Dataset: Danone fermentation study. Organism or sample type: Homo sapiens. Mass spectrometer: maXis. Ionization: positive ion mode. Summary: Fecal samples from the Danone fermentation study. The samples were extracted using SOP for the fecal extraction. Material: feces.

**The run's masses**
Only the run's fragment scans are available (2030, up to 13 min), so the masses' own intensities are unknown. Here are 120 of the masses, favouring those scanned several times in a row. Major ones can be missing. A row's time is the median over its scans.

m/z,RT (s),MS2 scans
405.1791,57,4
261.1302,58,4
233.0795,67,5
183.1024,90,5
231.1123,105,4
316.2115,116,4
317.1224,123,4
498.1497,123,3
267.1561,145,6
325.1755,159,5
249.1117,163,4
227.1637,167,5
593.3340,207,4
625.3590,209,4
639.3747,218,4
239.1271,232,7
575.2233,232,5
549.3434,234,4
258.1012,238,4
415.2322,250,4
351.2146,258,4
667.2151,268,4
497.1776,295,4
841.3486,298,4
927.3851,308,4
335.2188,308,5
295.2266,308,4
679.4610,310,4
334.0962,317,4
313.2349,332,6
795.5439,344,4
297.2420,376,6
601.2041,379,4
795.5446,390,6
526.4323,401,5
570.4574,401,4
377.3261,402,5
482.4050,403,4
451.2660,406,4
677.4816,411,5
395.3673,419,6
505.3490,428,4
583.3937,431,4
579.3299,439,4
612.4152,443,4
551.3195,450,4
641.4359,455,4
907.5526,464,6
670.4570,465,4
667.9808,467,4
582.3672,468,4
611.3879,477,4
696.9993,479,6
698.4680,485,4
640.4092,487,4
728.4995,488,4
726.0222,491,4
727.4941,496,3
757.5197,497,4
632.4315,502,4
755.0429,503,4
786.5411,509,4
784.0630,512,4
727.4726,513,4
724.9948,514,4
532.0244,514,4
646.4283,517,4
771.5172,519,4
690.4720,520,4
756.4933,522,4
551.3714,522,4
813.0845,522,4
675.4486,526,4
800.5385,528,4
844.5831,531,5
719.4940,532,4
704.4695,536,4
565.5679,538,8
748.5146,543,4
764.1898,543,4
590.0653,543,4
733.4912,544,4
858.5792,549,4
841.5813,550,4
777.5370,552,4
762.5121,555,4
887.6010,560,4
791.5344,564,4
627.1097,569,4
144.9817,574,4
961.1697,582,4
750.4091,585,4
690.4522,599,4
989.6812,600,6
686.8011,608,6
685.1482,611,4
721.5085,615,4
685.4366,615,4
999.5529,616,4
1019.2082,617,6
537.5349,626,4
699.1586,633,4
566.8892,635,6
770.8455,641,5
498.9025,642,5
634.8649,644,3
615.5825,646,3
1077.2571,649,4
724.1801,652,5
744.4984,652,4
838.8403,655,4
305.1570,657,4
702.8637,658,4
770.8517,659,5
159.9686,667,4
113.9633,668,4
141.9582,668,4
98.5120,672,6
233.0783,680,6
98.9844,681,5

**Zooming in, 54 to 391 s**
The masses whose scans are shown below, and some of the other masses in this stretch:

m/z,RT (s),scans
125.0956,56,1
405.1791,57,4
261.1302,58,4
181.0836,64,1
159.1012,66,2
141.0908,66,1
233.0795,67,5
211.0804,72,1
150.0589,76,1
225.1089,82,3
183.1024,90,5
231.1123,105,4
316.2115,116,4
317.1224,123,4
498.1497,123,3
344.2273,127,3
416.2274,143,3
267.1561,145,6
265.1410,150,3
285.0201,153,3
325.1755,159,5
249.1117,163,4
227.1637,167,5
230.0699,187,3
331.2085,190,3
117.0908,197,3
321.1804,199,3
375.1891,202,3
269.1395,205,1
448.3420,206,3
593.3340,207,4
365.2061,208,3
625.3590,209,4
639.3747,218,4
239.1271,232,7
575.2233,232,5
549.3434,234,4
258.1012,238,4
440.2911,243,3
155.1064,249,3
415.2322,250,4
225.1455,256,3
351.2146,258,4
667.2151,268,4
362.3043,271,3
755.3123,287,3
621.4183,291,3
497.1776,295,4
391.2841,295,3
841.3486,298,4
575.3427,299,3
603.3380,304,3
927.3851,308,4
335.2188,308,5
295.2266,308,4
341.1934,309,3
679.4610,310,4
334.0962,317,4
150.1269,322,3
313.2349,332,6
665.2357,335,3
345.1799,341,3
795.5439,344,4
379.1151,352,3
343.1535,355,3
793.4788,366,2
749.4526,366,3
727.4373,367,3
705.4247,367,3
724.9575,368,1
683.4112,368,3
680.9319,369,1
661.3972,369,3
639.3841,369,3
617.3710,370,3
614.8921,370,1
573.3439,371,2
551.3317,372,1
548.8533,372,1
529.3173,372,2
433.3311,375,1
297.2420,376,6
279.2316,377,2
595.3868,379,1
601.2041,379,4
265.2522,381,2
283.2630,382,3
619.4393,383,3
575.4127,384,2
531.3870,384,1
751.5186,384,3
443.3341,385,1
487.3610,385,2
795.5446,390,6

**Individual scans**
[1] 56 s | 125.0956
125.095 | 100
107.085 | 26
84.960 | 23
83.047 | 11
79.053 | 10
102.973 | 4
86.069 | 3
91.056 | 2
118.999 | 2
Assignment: Ion formula C8H13O+; adduct and structure open. This scan alone may not settle the call.

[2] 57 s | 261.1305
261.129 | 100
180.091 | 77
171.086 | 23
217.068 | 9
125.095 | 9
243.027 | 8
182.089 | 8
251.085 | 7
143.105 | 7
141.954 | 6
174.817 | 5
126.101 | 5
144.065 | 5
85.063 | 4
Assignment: Best ion formula, uncertain: C10H22NaO6+. This ion alone may not settle the call.

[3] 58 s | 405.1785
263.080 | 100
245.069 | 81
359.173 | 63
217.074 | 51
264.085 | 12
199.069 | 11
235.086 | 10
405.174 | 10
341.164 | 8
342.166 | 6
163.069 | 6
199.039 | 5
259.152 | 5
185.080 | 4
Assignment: Best ion formula, uncertain: C24H25N2O4+. This scan alone may not settle the call. Estimated probability 0.68.
Fragment ions: m/z 341.164 C23H21N2O+ (loss of CH2O2 + H2O); m/z 263.080 C16H11N2O2+; m/z 245.069 C13H11NO4+•; m/z 235.086 C15H11N2O+; m/z 217.074 C12H11NO3+•; m/z 199.039 C12H7O3+; m/z 185.080 C9H13O4+

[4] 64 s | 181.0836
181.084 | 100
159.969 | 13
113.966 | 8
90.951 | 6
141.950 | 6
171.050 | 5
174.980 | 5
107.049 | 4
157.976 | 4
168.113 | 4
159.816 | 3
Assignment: Reads as inorganic or metal-containing ion. This scan alone may not settle the call. Estimated probability 0.78.

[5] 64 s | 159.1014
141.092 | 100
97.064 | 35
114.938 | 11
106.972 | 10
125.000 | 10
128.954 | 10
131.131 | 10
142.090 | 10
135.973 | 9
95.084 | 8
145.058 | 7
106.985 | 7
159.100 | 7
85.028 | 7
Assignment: Ion C8H15O3+, likely [M+H]+ of C8H14O3; structure open. This scan alone may not settle the call. Estimated probability 0.91.
Fragment ions: m/z 159.100 C8H15O3+ precursor; m/z 141.092 C8H13O2+ (loss of H2O); m/z 97.064 C6H9O+ (loss of C2H6O2); m/z 85.028 C4H5O2+ (loss of C4H10O)

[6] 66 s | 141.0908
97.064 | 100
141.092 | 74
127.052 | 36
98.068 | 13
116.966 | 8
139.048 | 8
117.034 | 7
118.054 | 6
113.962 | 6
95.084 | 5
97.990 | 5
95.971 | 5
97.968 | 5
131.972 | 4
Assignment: Appears at about the same time as scan 5, and together they fit one molecule, C8H14O3, as [M+H]+ there and [M+H-H2O]+ here. So this ion is probably C8H13O2+.
Fragment ions: m/z 141.092 C8H13O2+ precursor; m/z 97.064 C6H9O+ (loss of C2H4O)

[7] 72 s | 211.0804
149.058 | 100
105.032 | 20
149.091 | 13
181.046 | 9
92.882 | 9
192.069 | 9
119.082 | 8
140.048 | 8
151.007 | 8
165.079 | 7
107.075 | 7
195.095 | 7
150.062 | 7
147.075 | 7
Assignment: By mass alone: 147.075 C5H11N2O3+.

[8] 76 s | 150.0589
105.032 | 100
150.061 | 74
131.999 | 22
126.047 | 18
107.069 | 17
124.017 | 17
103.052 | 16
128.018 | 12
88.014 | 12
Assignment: Best ion formula, uncertain: C5H12NO2S+.

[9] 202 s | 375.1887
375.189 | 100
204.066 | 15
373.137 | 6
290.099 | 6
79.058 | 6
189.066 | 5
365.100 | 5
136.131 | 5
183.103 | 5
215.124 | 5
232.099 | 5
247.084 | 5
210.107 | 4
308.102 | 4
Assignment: Best ion formula, uncertain: C18H28N2NaO5+. This ion alone may not settle the call.

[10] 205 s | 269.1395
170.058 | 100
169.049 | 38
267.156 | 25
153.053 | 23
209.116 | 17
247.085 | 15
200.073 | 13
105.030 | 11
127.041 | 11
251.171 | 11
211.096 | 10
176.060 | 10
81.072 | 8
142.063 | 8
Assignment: Formula candidates: C14H21O5+, score 0.44.

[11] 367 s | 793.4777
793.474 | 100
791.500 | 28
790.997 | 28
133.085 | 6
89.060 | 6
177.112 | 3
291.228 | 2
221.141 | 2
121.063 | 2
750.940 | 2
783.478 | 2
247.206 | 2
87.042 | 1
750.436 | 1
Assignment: By mass alone: 89.060 C4H9O2+. Commonly read as 89.060 (polyethylene glycol unit), though other structures fit.

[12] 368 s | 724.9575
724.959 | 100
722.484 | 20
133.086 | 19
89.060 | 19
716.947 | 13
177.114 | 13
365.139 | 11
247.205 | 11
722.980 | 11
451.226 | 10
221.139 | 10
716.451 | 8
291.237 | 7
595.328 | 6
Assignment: By mass alone: 89.060 C4H9O2+. Commonly read as 89.060 (polyethylene glycol unit), though other structures fit.

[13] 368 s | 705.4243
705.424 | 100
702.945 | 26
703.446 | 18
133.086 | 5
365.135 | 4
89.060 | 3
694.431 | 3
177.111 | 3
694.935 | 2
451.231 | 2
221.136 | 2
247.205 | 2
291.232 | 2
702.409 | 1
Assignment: By mass alone: 133.086 C6H13O3+, 89.060 C4H9O2+. Commonly read as 133.086 (polyethylene glycol unit), though other structures fit.

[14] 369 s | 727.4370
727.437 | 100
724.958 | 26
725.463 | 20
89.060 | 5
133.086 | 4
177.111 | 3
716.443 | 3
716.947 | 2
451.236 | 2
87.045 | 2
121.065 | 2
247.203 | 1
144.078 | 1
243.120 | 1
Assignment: By mass alone: 133.086 C6H13O3+, 121.065 C8H9O+, 89.060 C4H9O2+. Commonly read as 133.086 (polyethylene glycol unit), 89.060 (polyethylene glycol unit), though other structures fit.

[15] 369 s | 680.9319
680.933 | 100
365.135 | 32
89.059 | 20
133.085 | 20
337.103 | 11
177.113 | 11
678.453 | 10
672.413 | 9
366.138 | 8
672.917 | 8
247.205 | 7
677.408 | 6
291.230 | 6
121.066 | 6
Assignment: By mass alone: 89.059 C4H9O2+. Commonly read as 89.059 (polyethylene glycol unit), though other structures fit.

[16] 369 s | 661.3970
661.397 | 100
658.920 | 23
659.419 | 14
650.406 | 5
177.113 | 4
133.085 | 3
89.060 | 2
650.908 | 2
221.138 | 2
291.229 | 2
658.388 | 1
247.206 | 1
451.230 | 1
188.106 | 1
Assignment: Best ion formula, uncertain: C30H61O15+.

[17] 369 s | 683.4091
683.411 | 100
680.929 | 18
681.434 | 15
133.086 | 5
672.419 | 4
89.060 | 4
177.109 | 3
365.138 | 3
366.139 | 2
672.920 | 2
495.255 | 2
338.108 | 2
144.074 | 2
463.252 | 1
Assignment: By mass alone: 133.086 C6H13O3+, 89.060 C4H9O2+. Commonly read as 133.086 (polyethylene glycol unit), 89.060 (polyethylene glycol unit), though other structures fit.

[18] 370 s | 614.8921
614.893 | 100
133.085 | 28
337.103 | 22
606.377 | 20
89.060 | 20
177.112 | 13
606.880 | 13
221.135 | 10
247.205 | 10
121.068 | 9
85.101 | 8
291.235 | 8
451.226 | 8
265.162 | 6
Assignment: By mass alone: 89.060 C4H9O2+, 85.101 C6H13+. Commonly read as 89.060 (polyethylene glycol unit), though other structures fit.

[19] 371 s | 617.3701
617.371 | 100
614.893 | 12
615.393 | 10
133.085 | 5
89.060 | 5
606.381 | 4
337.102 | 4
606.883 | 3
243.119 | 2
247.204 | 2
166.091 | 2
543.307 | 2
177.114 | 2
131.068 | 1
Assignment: By mass alone: 89.060 C4H9O2+. Commonly read as 89.060 (polyethylene glycol unit), though other structures fit.

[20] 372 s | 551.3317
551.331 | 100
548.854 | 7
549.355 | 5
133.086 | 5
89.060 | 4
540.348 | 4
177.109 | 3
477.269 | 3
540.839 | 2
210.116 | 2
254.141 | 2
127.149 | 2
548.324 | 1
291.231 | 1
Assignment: By mass alone: 133.086 C6H13O3+, 89.060 C4H9O2+. Commonly read as 133.086 (polyethylene glycol unit), 89.060 (polyethylene glycol unit), though other structures fit.

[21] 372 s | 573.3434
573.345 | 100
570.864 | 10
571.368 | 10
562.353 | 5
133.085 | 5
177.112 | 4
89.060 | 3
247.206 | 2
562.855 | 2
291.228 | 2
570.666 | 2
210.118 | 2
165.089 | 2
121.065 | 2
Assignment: By mass alone: 89.060 C4H9O2+. Commonly read as 89.060 (polyethylene glycol unit), though other structures fit.

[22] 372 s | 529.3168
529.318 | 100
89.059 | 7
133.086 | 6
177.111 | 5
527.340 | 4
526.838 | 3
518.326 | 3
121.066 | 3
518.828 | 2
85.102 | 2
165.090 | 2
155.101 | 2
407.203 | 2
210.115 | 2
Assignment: Best ion formula, uncertain: C31H45O7+. This scan alone may not settle the call.

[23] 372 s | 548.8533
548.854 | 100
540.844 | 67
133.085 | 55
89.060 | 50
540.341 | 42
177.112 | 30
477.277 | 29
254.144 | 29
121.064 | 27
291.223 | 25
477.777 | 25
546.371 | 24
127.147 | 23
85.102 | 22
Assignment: By mass alone: 89.060 C4H9O2+, 85.102 C6H13+. Commonly read as 89.060 (polyethylene glycol unit), though other structures fit.

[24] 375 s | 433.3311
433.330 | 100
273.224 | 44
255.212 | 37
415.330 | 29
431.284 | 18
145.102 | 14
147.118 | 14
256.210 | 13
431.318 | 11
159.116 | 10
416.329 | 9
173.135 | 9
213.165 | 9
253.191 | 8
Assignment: Best ion formula, uncertain: C27H45O4+.

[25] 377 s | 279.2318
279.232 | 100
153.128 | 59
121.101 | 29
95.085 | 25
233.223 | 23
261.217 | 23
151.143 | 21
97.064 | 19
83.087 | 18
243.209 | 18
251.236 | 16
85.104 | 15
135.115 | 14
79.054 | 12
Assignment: Ion formula C18H31O2+; adduct and structure open.

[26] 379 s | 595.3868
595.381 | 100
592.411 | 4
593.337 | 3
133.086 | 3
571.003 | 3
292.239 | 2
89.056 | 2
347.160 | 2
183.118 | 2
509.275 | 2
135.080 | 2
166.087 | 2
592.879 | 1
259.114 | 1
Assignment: By mass alone: 133.086 C6H13O3+. Commonly read as 133.086 (polyethylene glycol unit), though other structures fit.

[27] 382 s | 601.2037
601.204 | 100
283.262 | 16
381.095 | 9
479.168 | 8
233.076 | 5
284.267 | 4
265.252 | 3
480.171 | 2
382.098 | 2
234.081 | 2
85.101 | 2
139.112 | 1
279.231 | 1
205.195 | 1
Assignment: Best ion formula, uncertain: C32H34NaO10+. This scan alone may not settle the call.

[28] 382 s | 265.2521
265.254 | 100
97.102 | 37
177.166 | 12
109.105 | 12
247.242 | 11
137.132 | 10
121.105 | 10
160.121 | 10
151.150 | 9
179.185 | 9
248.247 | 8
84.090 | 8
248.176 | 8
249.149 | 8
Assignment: Ion formula C18H33O+; adduct and structure open.

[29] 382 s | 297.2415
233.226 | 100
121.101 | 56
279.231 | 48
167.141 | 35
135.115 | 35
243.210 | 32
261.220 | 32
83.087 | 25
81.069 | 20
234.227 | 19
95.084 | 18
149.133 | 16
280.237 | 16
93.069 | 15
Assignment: Ion C18H33O3+, likely [M+H]+ of C18H32O3; structure open. Estimated probability 0.81.
Fragment ions: m/z 279.231 C18H31O2+ (loss of H2O); m/z 261.220 C18H29O+ (loss of 2 H2O); m/z 243.210 C18H27+ (loss of 3 H2O); m/z 233.226 C17H29+ (loss of CH2O2 + H2O); m/z 149.133 C11H17+; m/z 121.101 C9H13+; m/z 93.069 C7H9+; m/z 81.069 C6H9+

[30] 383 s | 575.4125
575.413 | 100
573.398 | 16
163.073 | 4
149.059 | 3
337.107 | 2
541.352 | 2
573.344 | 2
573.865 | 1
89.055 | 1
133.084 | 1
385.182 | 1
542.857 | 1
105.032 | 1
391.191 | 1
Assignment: Ion formula C29H60NaO9+; adduct and structure open. This ion alone may not settle the call.

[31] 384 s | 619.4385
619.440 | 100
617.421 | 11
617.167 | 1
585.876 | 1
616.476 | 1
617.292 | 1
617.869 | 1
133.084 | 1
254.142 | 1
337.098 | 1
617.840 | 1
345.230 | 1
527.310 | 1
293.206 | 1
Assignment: Best ion formula, uncertain: C31H64NaO10+. This ion alone may not settle the call.

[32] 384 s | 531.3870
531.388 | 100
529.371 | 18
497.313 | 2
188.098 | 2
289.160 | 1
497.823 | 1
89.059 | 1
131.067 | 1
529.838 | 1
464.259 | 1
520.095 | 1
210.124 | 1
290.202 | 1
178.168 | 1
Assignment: Best ion formula, uncertain: C27H56NaO8+. This ion alone may not settle the call.

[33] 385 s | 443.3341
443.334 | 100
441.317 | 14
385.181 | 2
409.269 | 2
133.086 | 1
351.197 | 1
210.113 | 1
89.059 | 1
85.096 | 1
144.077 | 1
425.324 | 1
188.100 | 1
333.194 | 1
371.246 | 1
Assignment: Best ion formula, uncertain: C23H48NaO6+. This ion alone may not settle the call.

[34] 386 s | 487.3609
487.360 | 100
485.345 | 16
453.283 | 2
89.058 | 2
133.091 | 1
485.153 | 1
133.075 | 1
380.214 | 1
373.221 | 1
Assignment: Best ion formula, uncertain: C25H52NaO7+. This ion alone may not settle the call.

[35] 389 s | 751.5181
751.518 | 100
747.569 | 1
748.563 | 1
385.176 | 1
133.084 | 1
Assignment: Best ion formula, uncertain: C37H76NaO13+. This ion alone may not settle the call.

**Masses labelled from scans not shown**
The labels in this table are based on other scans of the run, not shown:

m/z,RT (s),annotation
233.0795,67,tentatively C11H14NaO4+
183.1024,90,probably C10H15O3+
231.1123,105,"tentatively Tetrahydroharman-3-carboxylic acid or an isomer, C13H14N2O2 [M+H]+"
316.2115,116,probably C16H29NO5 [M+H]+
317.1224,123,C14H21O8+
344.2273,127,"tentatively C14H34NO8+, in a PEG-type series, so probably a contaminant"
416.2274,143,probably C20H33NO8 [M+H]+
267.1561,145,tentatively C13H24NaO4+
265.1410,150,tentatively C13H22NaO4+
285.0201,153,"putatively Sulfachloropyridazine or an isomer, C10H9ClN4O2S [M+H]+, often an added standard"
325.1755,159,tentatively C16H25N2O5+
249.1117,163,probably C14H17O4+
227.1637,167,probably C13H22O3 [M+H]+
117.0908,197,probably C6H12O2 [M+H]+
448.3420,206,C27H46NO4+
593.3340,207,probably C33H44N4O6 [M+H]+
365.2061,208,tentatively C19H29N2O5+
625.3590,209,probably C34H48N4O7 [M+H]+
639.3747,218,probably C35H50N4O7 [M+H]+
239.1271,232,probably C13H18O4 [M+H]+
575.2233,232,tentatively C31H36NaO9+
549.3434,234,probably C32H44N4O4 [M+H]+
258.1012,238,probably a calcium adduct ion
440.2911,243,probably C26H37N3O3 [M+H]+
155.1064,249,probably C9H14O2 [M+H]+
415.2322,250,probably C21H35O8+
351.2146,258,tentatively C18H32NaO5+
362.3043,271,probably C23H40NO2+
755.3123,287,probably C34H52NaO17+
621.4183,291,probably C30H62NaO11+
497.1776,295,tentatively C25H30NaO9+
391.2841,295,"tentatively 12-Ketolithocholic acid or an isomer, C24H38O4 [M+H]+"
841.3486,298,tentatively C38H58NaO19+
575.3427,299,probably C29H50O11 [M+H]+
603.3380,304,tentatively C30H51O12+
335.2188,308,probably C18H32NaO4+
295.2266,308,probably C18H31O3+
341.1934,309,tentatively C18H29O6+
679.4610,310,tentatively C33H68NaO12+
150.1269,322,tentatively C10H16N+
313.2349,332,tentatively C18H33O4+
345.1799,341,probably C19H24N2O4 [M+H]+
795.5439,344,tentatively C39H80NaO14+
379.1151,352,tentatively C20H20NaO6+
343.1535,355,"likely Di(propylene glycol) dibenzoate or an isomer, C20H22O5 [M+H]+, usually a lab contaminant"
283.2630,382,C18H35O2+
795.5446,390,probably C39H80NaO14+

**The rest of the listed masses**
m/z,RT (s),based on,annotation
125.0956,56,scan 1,probably C8H13O+
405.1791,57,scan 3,tentatively C24H25N2O4+
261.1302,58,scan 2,tentatively C10H22NaO6+
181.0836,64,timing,probably [M+Na]+ of the molecule that gives 159.1012 (C8H14O3)
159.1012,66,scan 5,probably C8H14O3 [M+H]+
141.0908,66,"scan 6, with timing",probably [M+H-H2O]+ of the molecule that gives 159.1012 (C8H14O3)
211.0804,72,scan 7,unlabelled
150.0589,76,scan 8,tentatively C5H12NO2S+
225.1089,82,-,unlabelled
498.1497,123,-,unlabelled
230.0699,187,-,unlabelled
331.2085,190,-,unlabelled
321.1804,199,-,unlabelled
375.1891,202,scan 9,tentatively C18H28N2NaO5+
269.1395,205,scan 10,unlabelled
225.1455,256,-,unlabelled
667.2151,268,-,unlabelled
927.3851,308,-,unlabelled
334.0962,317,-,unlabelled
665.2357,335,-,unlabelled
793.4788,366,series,"likely an ethoxylated polymer, one of a series 44.026 Da apart in neutral mass"
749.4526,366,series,"likely an ethoxylated polymer, one of a series 44.026 Da apart in neutral mass"
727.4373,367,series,"likely an ethoxylated polymer, one of a series 44.026 Da apart in neutral mass"
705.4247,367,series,"likely an ethoxylated polymer, one of a series 44.026 Da apart in neutral mass"
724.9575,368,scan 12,unlabelled
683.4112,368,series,"likely an ethoxylated polymer, one of a series 44.026 Da apart in neutral mass"
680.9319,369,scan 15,unlabelled
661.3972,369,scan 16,"tentatively C30H61O15+, in a PEG-type series, so probably a contaminant"
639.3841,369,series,"likely an ethoxylated polymer, one of a series 44.026 Da apart in neutral mass"
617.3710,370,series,"likely an ethoxylated polymer, one of a series 44.026 Da apart in neutral mass"
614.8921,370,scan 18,unlabelled
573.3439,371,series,"likely an ethoxylated polymer, one of a series 44.026 Da apart in neutral mass"
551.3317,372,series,"likely an ethoxylated polymer, one of a series 44.026 Da apart in neutral mass"
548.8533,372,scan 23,unlabelled
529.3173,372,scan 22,"tentatively C31H45O7+, in a PEG-type series, so probably a contaminant"
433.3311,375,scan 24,tentatively C27H45O4+
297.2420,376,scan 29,probably C18H32O3 [M+H]+
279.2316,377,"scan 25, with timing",probably [M+H-H2O]+ of the molecule that gives 297.2420 (C18H32O3)
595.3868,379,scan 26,unlabelled
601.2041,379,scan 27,tentatively C32H34NaO10+
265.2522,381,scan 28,probably C18H33O+
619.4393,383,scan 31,"tentatively C31H64NaO10+, in a PEG-type series, so probably a contaminant"
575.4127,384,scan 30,"probably C29H60NaO9+, in a PEG-type series, so probably a contaminant"
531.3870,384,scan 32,"tentatively C27H56NaO8+, in a PEG-type series, so probably a contaminant"
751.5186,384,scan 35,tentatively C37H76NaO13+
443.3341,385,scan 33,"tentatively C23H48NaO6+, in a PEG-type series, so probably a contaminant"
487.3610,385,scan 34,"tentatively C25H52NaO7+, in a PEG-type series, so probably a contaminant"

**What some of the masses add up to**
- At 66 s, 3 masses probably come from one molecule, C8H14O3: 159.1012 [M+H]+, 181.0836 [M+Na]+ and 141.0908 [M+H-H2O]+.
- At 376 s, 2 masses probably come from one molecule, C18H32O3: 297.2420 [M+H]+ and 279.2316 [M+H-H2O]+.